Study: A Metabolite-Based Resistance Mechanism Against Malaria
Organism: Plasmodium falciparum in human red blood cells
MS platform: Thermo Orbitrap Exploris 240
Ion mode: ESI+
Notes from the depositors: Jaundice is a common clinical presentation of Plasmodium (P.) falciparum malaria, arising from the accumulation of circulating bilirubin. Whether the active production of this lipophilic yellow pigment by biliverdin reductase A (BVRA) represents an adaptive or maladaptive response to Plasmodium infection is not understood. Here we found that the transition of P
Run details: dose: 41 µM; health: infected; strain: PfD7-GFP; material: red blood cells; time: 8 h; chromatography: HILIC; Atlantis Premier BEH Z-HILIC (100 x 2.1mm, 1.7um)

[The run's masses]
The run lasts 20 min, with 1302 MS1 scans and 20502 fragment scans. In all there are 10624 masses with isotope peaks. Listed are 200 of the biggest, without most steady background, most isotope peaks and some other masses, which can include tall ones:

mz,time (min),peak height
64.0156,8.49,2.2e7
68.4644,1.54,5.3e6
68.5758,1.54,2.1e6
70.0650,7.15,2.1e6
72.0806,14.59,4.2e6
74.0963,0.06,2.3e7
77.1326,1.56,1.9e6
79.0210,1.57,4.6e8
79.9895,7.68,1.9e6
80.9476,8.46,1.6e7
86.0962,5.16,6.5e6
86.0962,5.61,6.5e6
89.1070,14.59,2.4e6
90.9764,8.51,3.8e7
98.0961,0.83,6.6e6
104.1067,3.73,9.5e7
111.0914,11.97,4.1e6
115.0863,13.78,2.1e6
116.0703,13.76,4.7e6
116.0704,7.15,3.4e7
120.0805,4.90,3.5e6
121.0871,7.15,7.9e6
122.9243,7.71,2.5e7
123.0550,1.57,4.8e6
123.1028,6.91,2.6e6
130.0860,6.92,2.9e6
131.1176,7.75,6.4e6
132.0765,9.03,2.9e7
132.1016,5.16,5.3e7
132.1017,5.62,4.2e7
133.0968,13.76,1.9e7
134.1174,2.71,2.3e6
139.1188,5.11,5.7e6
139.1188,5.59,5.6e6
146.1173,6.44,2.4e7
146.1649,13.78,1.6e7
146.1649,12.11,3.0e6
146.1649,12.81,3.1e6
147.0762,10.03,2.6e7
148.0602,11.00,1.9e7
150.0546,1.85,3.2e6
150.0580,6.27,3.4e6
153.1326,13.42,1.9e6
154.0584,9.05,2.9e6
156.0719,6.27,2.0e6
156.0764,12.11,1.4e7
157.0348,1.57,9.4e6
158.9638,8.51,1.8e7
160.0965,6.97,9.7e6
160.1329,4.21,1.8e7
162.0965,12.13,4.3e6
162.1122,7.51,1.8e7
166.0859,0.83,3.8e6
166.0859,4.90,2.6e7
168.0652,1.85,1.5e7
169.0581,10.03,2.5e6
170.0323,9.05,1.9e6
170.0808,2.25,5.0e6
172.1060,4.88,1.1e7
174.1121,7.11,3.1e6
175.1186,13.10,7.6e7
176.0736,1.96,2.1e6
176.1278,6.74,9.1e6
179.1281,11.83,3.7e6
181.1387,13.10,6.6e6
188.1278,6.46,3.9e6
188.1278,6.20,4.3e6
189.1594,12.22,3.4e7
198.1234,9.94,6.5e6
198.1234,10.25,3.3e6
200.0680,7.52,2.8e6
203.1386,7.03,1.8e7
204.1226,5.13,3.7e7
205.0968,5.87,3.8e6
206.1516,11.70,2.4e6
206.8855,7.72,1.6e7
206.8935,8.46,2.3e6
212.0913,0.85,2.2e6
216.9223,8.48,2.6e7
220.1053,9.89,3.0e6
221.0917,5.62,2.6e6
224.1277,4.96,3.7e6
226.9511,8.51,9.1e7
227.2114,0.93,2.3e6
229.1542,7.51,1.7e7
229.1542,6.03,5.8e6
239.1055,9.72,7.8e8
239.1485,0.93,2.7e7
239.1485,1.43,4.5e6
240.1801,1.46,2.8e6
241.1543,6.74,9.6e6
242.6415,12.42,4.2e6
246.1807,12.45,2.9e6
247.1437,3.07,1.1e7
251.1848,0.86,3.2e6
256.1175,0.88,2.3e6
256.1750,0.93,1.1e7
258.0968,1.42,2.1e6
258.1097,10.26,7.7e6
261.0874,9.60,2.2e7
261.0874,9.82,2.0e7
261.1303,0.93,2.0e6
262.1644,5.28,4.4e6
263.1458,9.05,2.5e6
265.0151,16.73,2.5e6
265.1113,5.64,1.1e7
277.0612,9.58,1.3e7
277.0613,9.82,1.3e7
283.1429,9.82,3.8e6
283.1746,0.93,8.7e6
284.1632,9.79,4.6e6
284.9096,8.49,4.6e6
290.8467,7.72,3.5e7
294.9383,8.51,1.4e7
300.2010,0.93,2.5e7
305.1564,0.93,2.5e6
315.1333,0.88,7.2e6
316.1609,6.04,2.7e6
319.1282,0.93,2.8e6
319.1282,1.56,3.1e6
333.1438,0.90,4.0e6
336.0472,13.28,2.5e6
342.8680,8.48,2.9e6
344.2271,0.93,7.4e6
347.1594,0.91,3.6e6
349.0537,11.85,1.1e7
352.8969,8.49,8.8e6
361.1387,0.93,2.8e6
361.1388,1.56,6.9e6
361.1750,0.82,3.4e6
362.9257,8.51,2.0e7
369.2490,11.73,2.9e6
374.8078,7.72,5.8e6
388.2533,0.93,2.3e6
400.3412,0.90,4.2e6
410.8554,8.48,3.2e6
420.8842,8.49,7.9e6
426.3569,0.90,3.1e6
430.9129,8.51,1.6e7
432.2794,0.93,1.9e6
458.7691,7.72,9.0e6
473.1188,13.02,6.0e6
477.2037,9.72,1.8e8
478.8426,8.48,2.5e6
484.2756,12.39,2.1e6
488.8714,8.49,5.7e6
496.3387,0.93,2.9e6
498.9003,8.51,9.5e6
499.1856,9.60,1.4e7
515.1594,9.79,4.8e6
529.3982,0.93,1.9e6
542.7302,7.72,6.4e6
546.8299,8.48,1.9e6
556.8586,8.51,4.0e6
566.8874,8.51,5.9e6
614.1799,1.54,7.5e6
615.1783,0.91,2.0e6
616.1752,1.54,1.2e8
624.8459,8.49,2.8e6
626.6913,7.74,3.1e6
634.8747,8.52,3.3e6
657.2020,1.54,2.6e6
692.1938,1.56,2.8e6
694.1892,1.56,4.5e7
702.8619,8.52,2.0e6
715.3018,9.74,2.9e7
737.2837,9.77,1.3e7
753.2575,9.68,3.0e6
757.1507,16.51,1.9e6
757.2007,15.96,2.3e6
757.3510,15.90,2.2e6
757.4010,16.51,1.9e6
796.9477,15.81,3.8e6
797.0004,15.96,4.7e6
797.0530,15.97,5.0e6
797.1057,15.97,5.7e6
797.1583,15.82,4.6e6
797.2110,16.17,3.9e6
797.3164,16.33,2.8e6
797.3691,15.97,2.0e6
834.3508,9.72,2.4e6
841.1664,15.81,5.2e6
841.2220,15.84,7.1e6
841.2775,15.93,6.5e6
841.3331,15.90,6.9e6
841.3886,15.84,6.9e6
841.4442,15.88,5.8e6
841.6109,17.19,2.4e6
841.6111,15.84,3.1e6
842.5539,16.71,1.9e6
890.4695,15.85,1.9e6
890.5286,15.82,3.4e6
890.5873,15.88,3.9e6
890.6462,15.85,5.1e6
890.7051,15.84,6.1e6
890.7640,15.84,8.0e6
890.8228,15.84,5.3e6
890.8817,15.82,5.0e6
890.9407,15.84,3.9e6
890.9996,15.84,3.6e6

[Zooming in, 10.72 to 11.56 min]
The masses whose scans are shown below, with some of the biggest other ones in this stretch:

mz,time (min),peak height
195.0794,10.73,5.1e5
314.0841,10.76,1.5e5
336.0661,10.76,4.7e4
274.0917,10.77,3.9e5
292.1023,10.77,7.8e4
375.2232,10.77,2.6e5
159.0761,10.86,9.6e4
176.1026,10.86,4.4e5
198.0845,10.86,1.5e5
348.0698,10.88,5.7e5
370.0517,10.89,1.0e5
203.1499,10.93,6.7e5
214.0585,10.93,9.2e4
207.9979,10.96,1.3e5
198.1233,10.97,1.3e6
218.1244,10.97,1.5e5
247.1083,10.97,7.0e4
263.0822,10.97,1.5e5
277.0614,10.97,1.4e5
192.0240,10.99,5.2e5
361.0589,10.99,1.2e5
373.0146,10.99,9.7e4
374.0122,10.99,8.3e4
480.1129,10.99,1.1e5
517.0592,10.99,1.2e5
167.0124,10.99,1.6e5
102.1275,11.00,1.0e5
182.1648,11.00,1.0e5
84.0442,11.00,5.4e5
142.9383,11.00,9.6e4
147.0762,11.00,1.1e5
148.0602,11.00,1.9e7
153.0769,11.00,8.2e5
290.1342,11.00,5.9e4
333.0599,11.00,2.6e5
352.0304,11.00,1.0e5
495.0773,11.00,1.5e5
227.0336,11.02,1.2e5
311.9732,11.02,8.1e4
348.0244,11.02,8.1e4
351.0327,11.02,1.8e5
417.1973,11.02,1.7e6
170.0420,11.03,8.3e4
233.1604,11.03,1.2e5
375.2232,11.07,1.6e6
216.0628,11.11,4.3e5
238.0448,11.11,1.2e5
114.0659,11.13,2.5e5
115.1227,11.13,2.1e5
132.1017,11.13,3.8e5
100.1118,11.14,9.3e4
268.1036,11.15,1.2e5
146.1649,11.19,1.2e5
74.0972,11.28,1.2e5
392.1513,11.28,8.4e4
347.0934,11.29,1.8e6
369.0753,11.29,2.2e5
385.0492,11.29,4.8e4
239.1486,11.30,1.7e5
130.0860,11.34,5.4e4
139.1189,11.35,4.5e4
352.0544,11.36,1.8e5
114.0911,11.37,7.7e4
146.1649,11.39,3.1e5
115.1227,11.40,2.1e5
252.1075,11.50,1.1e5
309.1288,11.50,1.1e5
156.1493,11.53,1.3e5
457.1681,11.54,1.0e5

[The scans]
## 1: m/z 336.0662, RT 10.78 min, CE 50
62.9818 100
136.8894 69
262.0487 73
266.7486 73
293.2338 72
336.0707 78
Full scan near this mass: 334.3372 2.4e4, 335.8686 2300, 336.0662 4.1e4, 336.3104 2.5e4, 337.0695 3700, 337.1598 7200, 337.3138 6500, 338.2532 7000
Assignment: Likely inorganic or metal-containing ion.

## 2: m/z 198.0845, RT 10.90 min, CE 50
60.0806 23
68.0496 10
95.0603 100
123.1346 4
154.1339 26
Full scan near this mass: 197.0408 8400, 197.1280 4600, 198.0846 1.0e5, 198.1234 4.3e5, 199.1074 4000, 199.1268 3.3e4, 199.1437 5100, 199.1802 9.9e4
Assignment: Likely Citrulline, NC(=O)NCCCC(N)C(=O)O (C6H13N3O3, [M+Na]+). Likely class: Carboxylic acids and derivatives. This ion alone may not settle the call. The spectrum may be mixed.
Peak assignments:
60.0806 C3H10N+
68.0496 C4H6N+
95.0603 C5H7N2+

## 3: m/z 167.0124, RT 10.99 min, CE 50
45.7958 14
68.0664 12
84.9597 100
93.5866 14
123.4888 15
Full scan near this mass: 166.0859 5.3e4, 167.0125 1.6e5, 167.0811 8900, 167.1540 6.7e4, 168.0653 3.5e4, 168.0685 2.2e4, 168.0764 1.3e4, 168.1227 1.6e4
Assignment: Likely inorganic or metal-containing ion. A better scan would help confirm this.

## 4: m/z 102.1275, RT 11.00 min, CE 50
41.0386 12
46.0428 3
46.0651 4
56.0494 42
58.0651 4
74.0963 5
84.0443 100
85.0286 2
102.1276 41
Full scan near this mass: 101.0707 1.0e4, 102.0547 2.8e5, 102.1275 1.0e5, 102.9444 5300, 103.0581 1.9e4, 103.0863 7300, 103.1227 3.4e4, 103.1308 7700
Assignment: Composition C6H16N+; not identified further. Much of the strong signal is not assigned to this ion. The spectrum may be mixed.

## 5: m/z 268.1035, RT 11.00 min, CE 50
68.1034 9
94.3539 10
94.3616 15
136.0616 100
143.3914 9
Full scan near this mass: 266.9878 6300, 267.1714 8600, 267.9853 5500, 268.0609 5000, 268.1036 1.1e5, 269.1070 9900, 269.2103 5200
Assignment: Composition C10H14N5O4+; not identified further. A better scan would help confirm this.
Peak assignments:
136.0616 C5H6N5+
Candidates for C10H13N5O4 [M+H]+, with the chance of each:
2-(hydroxymethyl)-5-(2-imino-1H-purin-9-yl)oxolane-3,4-diol, N=c1nc2c(c[nH]1)ncn2C1OC(CO)C(O)C1O (0.14)
Adenosine, Nc1ncnc2c1ncn2C1OC(CO)C(O)C1O (0.05)
2-(6-aminopurin-9-yl)oxane-3,4,5-triol, Nc1ncnc2c1ncn2C1OCC(O)C(O)C1O (0.04)
something else (0.77)

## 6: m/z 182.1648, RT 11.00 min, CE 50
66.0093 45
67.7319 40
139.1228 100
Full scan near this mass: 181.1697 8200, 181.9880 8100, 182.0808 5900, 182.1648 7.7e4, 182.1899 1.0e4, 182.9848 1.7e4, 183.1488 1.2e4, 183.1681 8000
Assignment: Composition C10H20N3+; not identified further. A better scan would help confirm this.
Peak assignments:
139.1228 C8H15N2+ (C2H5N lost)

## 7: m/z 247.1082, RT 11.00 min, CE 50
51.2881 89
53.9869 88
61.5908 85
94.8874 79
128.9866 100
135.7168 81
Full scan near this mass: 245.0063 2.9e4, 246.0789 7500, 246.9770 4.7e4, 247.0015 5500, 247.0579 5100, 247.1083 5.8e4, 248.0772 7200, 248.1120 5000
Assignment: Composition C8H20N2NaO3S+; not identified further. This ion alone may not settle the call. Much of the strong signal is not assigned to this ion. The spectrum may be mixed.

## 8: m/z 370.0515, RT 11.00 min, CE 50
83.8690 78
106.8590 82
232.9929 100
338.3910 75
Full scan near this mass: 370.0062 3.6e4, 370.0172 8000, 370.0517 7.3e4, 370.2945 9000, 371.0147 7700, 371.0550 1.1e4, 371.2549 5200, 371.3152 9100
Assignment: Composition C10H14N5NaO7P+; not identified further. A better scan would help confirm this. Much of the strong signal is not assigned to this ion.

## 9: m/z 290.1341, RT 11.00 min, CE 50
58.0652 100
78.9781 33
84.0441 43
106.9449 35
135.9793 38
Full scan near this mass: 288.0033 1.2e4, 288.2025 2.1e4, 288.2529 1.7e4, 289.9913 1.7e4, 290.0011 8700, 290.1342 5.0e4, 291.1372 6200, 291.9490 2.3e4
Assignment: Tentatively Ophthalmic acid, CCC(N)C(=O)N(CC(=O)O)C(=O)CCC(N)C(=O)O or a related isomer (C11H19N3O6, [M+H]+). A better scan would help confirm this.
Peak assignments:
58.0652 C3H8N+
84.0441 C4H6NO+

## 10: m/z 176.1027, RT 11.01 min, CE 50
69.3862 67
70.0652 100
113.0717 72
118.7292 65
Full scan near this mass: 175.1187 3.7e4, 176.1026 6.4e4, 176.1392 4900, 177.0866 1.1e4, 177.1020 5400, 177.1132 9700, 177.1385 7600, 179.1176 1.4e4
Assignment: Elutes with scan 2, and the two masses fit one molecule, C6H13N3O3, as [M+Na]+ there and [M+H]+ here. So this ion is probably C6H14N3O3+.
Peak assignments:
70.0652 C4H8N+
113.0717 C5H9N2O+ (CH5NO2 lost)
Candidates for C6H13N3O3 [M+H]+, with the chance of each:
Citrulline, NC(=O)NCCCC(N)C(=O)O (0.15)
something else (0.85)

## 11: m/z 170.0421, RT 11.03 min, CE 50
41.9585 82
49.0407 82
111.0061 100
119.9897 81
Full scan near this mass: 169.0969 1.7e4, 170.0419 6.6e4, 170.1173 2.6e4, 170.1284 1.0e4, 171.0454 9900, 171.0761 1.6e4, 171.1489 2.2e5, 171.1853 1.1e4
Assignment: Composition C5H9NNaO4+; not identified further. This ion alone may not settle the call. Much of the strong signal is not assigned to this ion.

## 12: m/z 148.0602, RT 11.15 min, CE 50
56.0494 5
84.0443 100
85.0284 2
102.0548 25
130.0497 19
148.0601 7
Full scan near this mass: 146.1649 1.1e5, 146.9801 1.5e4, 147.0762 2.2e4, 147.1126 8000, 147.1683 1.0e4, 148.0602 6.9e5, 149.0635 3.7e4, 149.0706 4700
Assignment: Level 2: glutamic acid | C5H9NO4 | [M+H]+ | NC(CCC(=O)O)C(=O)O. Class: Organic acids and derivatives > Carboxylic acids and derivatives.
Peak assignments:
56.0494 C3H6N+ (C2H4O4 lost)
84.0443 C4H6NO+ (CH2O2 + H2O lost)
85.0284 C4H5O2+ (CH5NO2 lost)
102.0548 C4H8NO2+ (CH2O2 lost)
130.0497 C5H8NO3+ (H2O lost)
148.0601 precursor

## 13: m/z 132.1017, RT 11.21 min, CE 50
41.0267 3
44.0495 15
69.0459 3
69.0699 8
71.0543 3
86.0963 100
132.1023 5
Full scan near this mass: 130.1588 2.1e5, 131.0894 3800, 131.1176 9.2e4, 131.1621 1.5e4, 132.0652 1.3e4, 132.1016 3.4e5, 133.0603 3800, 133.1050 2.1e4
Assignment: [M+H]+ of C6H13NO2; probably Leucine, CC(C)CC(N)C(=O)O or a near isomer. Likely class: Carboxylic acids and derivatives.
Peak assignments:
44.0495 C2H6N+ (C4H8O2 lost)
69.0699 C5H9+ (CH5NO2 lost)
86.0963 C5H12N+ (CH2O2 lost)
132.1023 precursor

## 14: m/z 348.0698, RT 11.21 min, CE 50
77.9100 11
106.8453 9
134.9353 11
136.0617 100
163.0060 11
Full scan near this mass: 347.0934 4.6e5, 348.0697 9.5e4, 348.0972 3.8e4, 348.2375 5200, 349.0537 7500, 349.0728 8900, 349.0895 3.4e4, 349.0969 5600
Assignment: Ion C10H15N5O7P+, likely [M+H]+ of C10H14N5O7P; structure open.
Peak assignments:
136.0617 C5H6N5+

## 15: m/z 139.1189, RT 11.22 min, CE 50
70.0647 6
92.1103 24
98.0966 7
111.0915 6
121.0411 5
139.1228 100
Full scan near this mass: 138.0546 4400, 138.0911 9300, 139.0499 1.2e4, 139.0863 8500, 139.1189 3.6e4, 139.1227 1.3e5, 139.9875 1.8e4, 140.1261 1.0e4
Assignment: No formula scored well. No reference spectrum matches. The spectrum may be mixed.

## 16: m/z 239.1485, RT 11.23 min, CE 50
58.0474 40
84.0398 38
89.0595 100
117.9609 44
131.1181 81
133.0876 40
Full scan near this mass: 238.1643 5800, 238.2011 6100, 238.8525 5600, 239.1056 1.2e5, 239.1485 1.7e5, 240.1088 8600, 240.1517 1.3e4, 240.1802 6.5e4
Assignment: Tentatively pentaethylene glycol, OCCOCCOCCOCCOCCO (C10H22O6, [M+H]+).

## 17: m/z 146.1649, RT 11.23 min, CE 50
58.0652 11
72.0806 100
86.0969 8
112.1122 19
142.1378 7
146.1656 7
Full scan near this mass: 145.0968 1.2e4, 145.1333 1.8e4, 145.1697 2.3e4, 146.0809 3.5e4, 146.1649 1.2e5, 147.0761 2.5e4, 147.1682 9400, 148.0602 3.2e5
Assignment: [M+H]+ of C7H19N3; probably spermidine, NCCCCNCCCN or a near isomer. Likely class: Organonitrogen compounds.
Peak assignments:
58.0652 C3H8N+ (C4H12N2 lost)
72.0806 C4H10N+ (C3H10N2 lost)
86.0969 C5H12N+ (C2H8N2 lost)
146.1656 precursor
Candidates for C7H19N3 [M+H]+, with the chance of each:
spermidine, NCCCCNCCCN (0.48)
something else (0.52)

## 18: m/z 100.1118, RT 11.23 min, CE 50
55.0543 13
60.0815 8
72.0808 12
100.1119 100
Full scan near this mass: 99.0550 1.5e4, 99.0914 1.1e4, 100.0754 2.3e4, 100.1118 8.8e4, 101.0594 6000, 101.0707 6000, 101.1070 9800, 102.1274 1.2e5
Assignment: Ion C6H14N+, likely [M+H]+ of C6H13N; structure open.
Peak assignments:
55.0543 C4H7+ (C2H7N lost)
60.0815 C3H10N+ (C3H4 lost)
72.0808 C4H10N+ (C2H4 lost)
100.1119 precursor
Candidates for C6H13N [M+H]+, with the chance of each:
2-methylpentan-3-imine, CCC(=N)C(C)C (0.15)
N-ethylbut-3-en-2-amine, C=CC(C)NCC (0.07)
Hexamethyleneimine, C1CCCNCC1 (0.03)
something else (0.75)

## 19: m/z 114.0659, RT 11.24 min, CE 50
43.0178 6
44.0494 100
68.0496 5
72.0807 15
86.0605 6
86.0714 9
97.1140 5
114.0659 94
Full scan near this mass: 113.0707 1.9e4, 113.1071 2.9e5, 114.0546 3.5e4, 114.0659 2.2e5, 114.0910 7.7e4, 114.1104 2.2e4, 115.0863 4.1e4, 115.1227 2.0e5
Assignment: Likely Creatinine, CN1CC(=O)NC1=N (C4H7N3O, [M+H]+). Likely class: Carboxylic acids and derivatives.
Peak assignments:
43.0178 C2H3O+ (C2H5N3 lost)
44.0494 C2H6N+ (C2H2N2O lost)
86.0714 C3H8N3+ (CO lost)
114.0659 precursor
Candidates for C4H7N3O [M+H]+, with the chance of each:
Creatinine, CN1CC(=O)NC1=N (0.87)
something else (0.13)

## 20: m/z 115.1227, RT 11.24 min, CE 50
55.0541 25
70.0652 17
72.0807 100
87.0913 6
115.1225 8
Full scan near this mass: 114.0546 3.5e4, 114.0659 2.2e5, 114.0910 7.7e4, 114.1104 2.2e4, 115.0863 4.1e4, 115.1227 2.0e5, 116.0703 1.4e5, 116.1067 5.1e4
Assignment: Ion C6H15N2+, likely [M+H]+ of C6H14N2; structure open.
Peak assignments:
55.0541 C4H7+ (C2H8N2 lost)
70.0652 C4H8N+ (C2H7N lost)
72.0807 C4H10N+ (C2H5N lost)
87.0913 C4H11N2+ (C2H4 lost)
115.1225 precursor
Candidates for C6H14N2 [M+H]+, with the chance of each:
2,4,5-trimethylimidazolidine, CC1NC(C)C(C)N1 (0.05)
2-methyl-1,3-diazepane, CC1NCCCCN1 (0.04)
N'-ethenylbutane-1,4-diamine, C=CNCCCCN (0.04)
2-(aziridin-1-yl)-2-methylpropan-1-amine, CC(C)(CN)N1CC1 (0.03)
something else (0.84)

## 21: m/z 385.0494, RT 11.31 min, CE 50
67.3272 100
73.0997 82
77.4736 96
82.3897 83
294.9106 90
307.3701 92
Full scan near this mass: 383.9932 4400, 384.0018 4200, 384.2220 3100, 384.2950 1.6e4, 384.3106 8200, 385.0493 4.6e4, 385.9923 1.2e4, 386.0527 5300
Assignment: Composition C10H22KN2O7S2+; not identified further. This ion alone may not settle the call. Much of the strong signal is not assigned to this ion.

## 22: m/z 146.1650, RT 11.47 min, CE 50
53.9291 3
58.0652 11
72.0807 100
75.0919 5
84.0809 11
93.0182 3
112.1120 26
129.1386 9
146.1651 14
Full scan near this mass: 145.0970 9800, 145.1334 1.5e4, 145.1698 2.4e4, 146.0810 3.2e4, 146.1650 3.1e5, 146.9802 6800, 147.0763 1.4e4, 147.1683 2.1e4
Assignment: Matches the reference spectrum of spermidine. Formula C7H19N3, ion [M+H]+, structure NCCCCNCCCN. A positional isomer or stereoisomer could give the same spectrum. Belongs to Organic nitrogen compounds / Organonitrogen compounds.
Peak assignments:
58.0652 C3H8N+ (C4H12N2 lost)
72.0807 C4H10N+ from *CCCCN
75.0919 C3H11N2+ (C4H9N lost)
129.1386 C7H17N2+ (NH3 lost)
146.1651 precursor

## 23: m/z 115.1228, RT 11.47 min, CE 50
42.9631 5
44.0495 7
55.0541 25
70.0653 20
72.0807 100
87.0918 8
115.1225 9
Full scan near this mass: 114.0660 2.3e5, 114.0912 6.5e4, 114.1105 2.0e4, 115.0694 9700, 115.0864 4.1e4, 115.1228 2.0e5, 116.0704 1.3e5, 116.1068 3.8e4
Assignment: Ion C6H15N2+, likely [M+H]+ of C6H14N2; structure open.
Peak assignments:
44.0495 C2H6N+ (C4H9N lost)
55.0541 C4H7+ (C2H8N2 lost)
70.0653 C4H8N+ (C2H7N lost)
72.0807 C4H10N+ (C2H5N lost)
87.0918 C4H11N2+ (C2H4 lost)
115.1225 precursor
Candidates for C6H14N2 [M+H]+, with the chance of each:
2,4,5-trimethylimidazolidine, CC1NC(C)C(C)N1 (0.05)
2-methyl-1,3-diazepane, CC1NCCCCN1 (0.04)
N'-ethenylbutane-1,4-diamine, C=CNCCCCN (0.04)
2-(aziridin-1-yl)-2-methylpropan-1-amine, CC(C)(CN)N1CC1 (0.03)
something else (0.84)

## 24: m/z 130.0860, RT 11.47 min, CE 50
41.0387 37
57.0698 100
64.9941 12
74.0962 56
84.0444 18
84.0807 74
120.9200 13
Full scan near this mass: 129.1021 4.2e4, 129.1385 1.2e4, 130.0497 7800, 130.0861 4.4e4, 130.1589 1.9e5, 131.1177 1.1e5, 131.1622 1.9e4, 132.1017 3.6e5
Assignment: Ion C6H12NO2+, likely [M+H]+ of C6H11NO2; structure open.
Peak assignments:
41.0387 C3H5+ (C3H7NO2 lost)
57.0698 C4H9+ (C2H3NO2 lost)
74.0962 C4H12N+ (C2O2 lost)
84.0444 C4H6NO+ (C2H6O lost)
84.0807 C5H10N+ (CH2O2 lost)
Candidates for C6H11NO2 [M+H]+, with the chance of each:
Pipecolic acid, O=C(O)C1CCCCN1 (0.21)
2-imino-4-methylpentanoic acid, CC(C)CC(=N)C(=O)O (0.03)
something else (0.76)

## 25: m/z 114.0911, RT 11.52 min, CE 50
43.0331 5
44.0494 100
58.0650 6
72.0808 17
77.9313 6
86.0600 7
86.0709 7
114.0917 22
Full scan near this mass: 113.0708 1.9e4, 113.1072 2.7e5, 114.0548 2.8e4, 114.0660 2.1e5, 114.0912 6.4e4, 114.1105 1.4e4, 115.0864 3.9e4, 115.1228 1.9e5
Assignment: Composition C6H12NO+; not identified further.
Peak assignments:
44.0494 C2H6N+ (C4H6O lost)
58.0650 C3H8N+ (C3H4O lost)
72.0808 C4H10N+ (C2H2O lost)
86.0600 C4H8NO+ (C2H4 lost)
114.0917 precursor

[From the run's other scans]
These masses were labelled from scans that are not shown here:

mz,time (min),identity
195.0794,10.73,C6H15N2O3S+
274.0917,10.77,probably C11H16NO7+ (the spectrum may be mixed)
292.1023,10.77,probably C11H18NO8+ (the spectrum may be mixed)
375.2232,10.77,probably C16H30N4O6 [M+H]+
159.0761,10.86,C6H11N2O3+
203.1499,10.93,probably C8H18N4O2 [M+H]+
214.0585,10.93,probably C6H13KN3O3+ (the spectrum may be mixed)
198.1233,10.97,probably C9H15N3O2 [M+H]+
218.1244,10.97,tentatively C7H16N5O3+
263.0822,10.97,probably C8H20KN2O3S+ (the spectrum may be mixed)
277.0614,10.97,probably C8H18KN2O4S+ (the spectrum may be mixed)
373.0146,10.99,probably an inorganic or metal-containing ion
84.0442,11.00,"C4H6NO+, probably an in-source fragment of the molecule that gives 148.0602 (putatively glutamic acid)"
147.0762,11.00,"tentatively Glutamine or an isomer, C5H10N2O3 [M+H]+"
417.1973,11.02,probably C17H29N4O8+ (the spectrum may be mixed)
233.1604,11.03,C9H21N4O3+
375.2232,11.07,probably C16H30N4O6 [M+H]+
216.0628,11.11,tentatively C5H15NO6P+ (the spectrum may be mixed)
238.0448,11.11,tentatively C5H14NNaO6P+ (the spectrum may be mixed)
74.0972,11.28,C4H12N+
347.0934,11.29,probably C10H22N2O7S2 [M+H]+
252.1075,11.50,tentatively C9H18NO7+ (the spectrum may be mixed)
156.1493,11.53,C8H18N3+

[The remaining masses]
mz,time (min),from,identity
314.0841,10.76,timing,probably [M+Na]+ of the molecule that gives 292.1023 (C11H17NO8)
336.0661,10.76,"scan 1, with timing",probably [M+2Na-H]+ of the molecule that gives 292.1023 (C11H17NO8)
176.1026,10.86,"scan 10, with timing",probably [M+H]+ of the molecule that gives 198.0845 (likely Citrulline)
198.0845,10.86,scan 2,"likely Citrulline, C6H13N3O3 [M+Na]+ (the spectrum may be mixed)"
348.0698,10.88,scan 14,probably C10H14N5O7P [M+H]+
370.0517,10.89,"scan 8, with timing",probably [M+Na]+ of the molecule that gives 348.0698 (C10H14N5O7P)
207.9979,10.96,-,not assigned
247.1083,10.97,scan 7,probably C8H20N2NaO3S+ (the spectrum may be mixed)
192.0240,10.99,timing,probably [M+2Na-H]+ of the molecule that gives 148.0602 (putatively glutamic acid)
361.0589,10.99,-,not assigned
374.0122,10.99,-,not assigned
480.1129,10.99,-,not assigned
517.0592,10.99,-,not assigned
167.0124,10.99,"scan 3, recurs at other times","probably an inorganic or metal-containing ion (perhaps background, or a peak's tail)"
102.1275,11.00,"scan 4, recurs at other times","probably C6H16N+ (the spectrum may be mixed) (perhaps background, or a peak's tail)"
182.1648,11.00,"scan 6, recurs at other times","probably C10H20N3+ (perhaps background, or a peak's tail)"
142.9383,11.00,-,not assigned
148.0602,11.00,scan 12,"putatively glutamic acid, C5H9NO4 [M+H]+"
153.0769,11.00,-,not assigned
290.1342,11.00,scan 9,"tentatively Ophthalmic acid or an isomer, C11H19N3O6 [M+H]+"
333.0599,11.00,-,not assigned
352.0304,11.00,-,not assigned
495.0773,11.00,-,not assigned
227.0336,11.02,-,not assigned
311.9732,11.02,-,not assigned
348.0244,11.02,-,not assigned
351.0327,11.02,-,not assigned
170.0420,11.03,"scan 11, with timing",probably [M+Na]+ of the molecule that gives 148.0602 (putatively glutamic acid)
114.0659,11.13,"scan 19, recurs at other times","likely Creatinine, C4H7N3O [M+H]+ (perhaps background, or a peak's tail)"
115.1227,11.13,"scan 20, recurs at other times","probably C6H14N2 [M+H]+ (perhaps background, or a peak's tail)"
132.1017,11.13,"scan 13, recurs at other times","likely Leucine or an isomer, C6H13NO2 [M+H]+ (perhaps background, or a peak's tail)"
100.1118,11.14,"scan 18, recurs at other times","probably C6H13N [M+H]+ (perhaps background, or a peak's tail)"
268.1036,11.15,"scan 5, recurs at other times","probably C10H14N5O4+ (perhaps background, or a peak's tail)"
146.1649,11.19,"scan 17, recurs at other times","likely spermidine or an isomer, C7H19N3 [M+H]+ (perhaps background, or a peak's tail)"
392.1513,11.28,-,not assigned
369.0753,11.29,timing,probably [M+Na]+ of the molecule that gives 347.0934 (C10H22N2O7S2)
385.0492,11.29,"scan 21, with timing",probably [M+K]+ of the molecule that gives 347.0934 (C10H22N2O7S2)
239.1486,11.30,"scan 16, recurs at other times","tentatively pentaethylene glycol, C10H22O6 [M+H]+, usually a lab contaminant (perhaps background, or a peak's tail)"
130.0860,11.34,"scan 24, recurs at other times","probably C6H11NO2 [M+H]+ (perhaps background, or a peak's tail)"
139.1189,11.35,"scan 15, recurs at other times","not assigned (perhaps background, or a peak's tail)"
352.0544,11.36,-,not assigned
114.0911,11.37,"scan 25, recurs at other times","C6H12NO+ (perhaps background, or a peak's tail)"
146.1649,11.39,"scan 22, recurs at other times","putatively spermidine, C7H19N3 [M+H]+ (perhaps background, or a peak's tail)"
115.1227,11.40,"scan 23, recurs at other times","probably C6H14N2 [M+H]+ (perhaps background, or a peak's tail)"
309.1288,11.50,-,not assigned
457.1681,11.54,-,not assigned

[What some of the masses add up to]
- At 10.77 min, 3 masses probably come from one molecule, C11H17NO8: 292.1023 [M+H]+, 314.0841 [M+Na]+ and 336.0661 [M+2Na-H]+.
- At 10.86 min, 2 masses probably come from one molecule, likely Citrulline (C6H13N3O3): 198.0845 [M+Na]+ and 176.1026 [M+H]+.
- At 10.88 min, 2 masses probably come from one molecule, C10H14N5O7P: 348.0698 [M+H]+ and 370.0517 [M+Na]+.
- At 11.00 min, 4 masses probably come from one molecule, putatively glutamic acid (C5H9NO4): 148.0602 [M+H]+, 170.0420 [M+Na]+, 192.0240 [M+2Na-H]+ and 84.0442 fragment.
- At 11.29 min, 3 masses probably come from one molecule, C10H22N2O7S2: 347.0934 [M+H]+, 369.0753 [M+Na]+ and 385.0492 [M+K]+.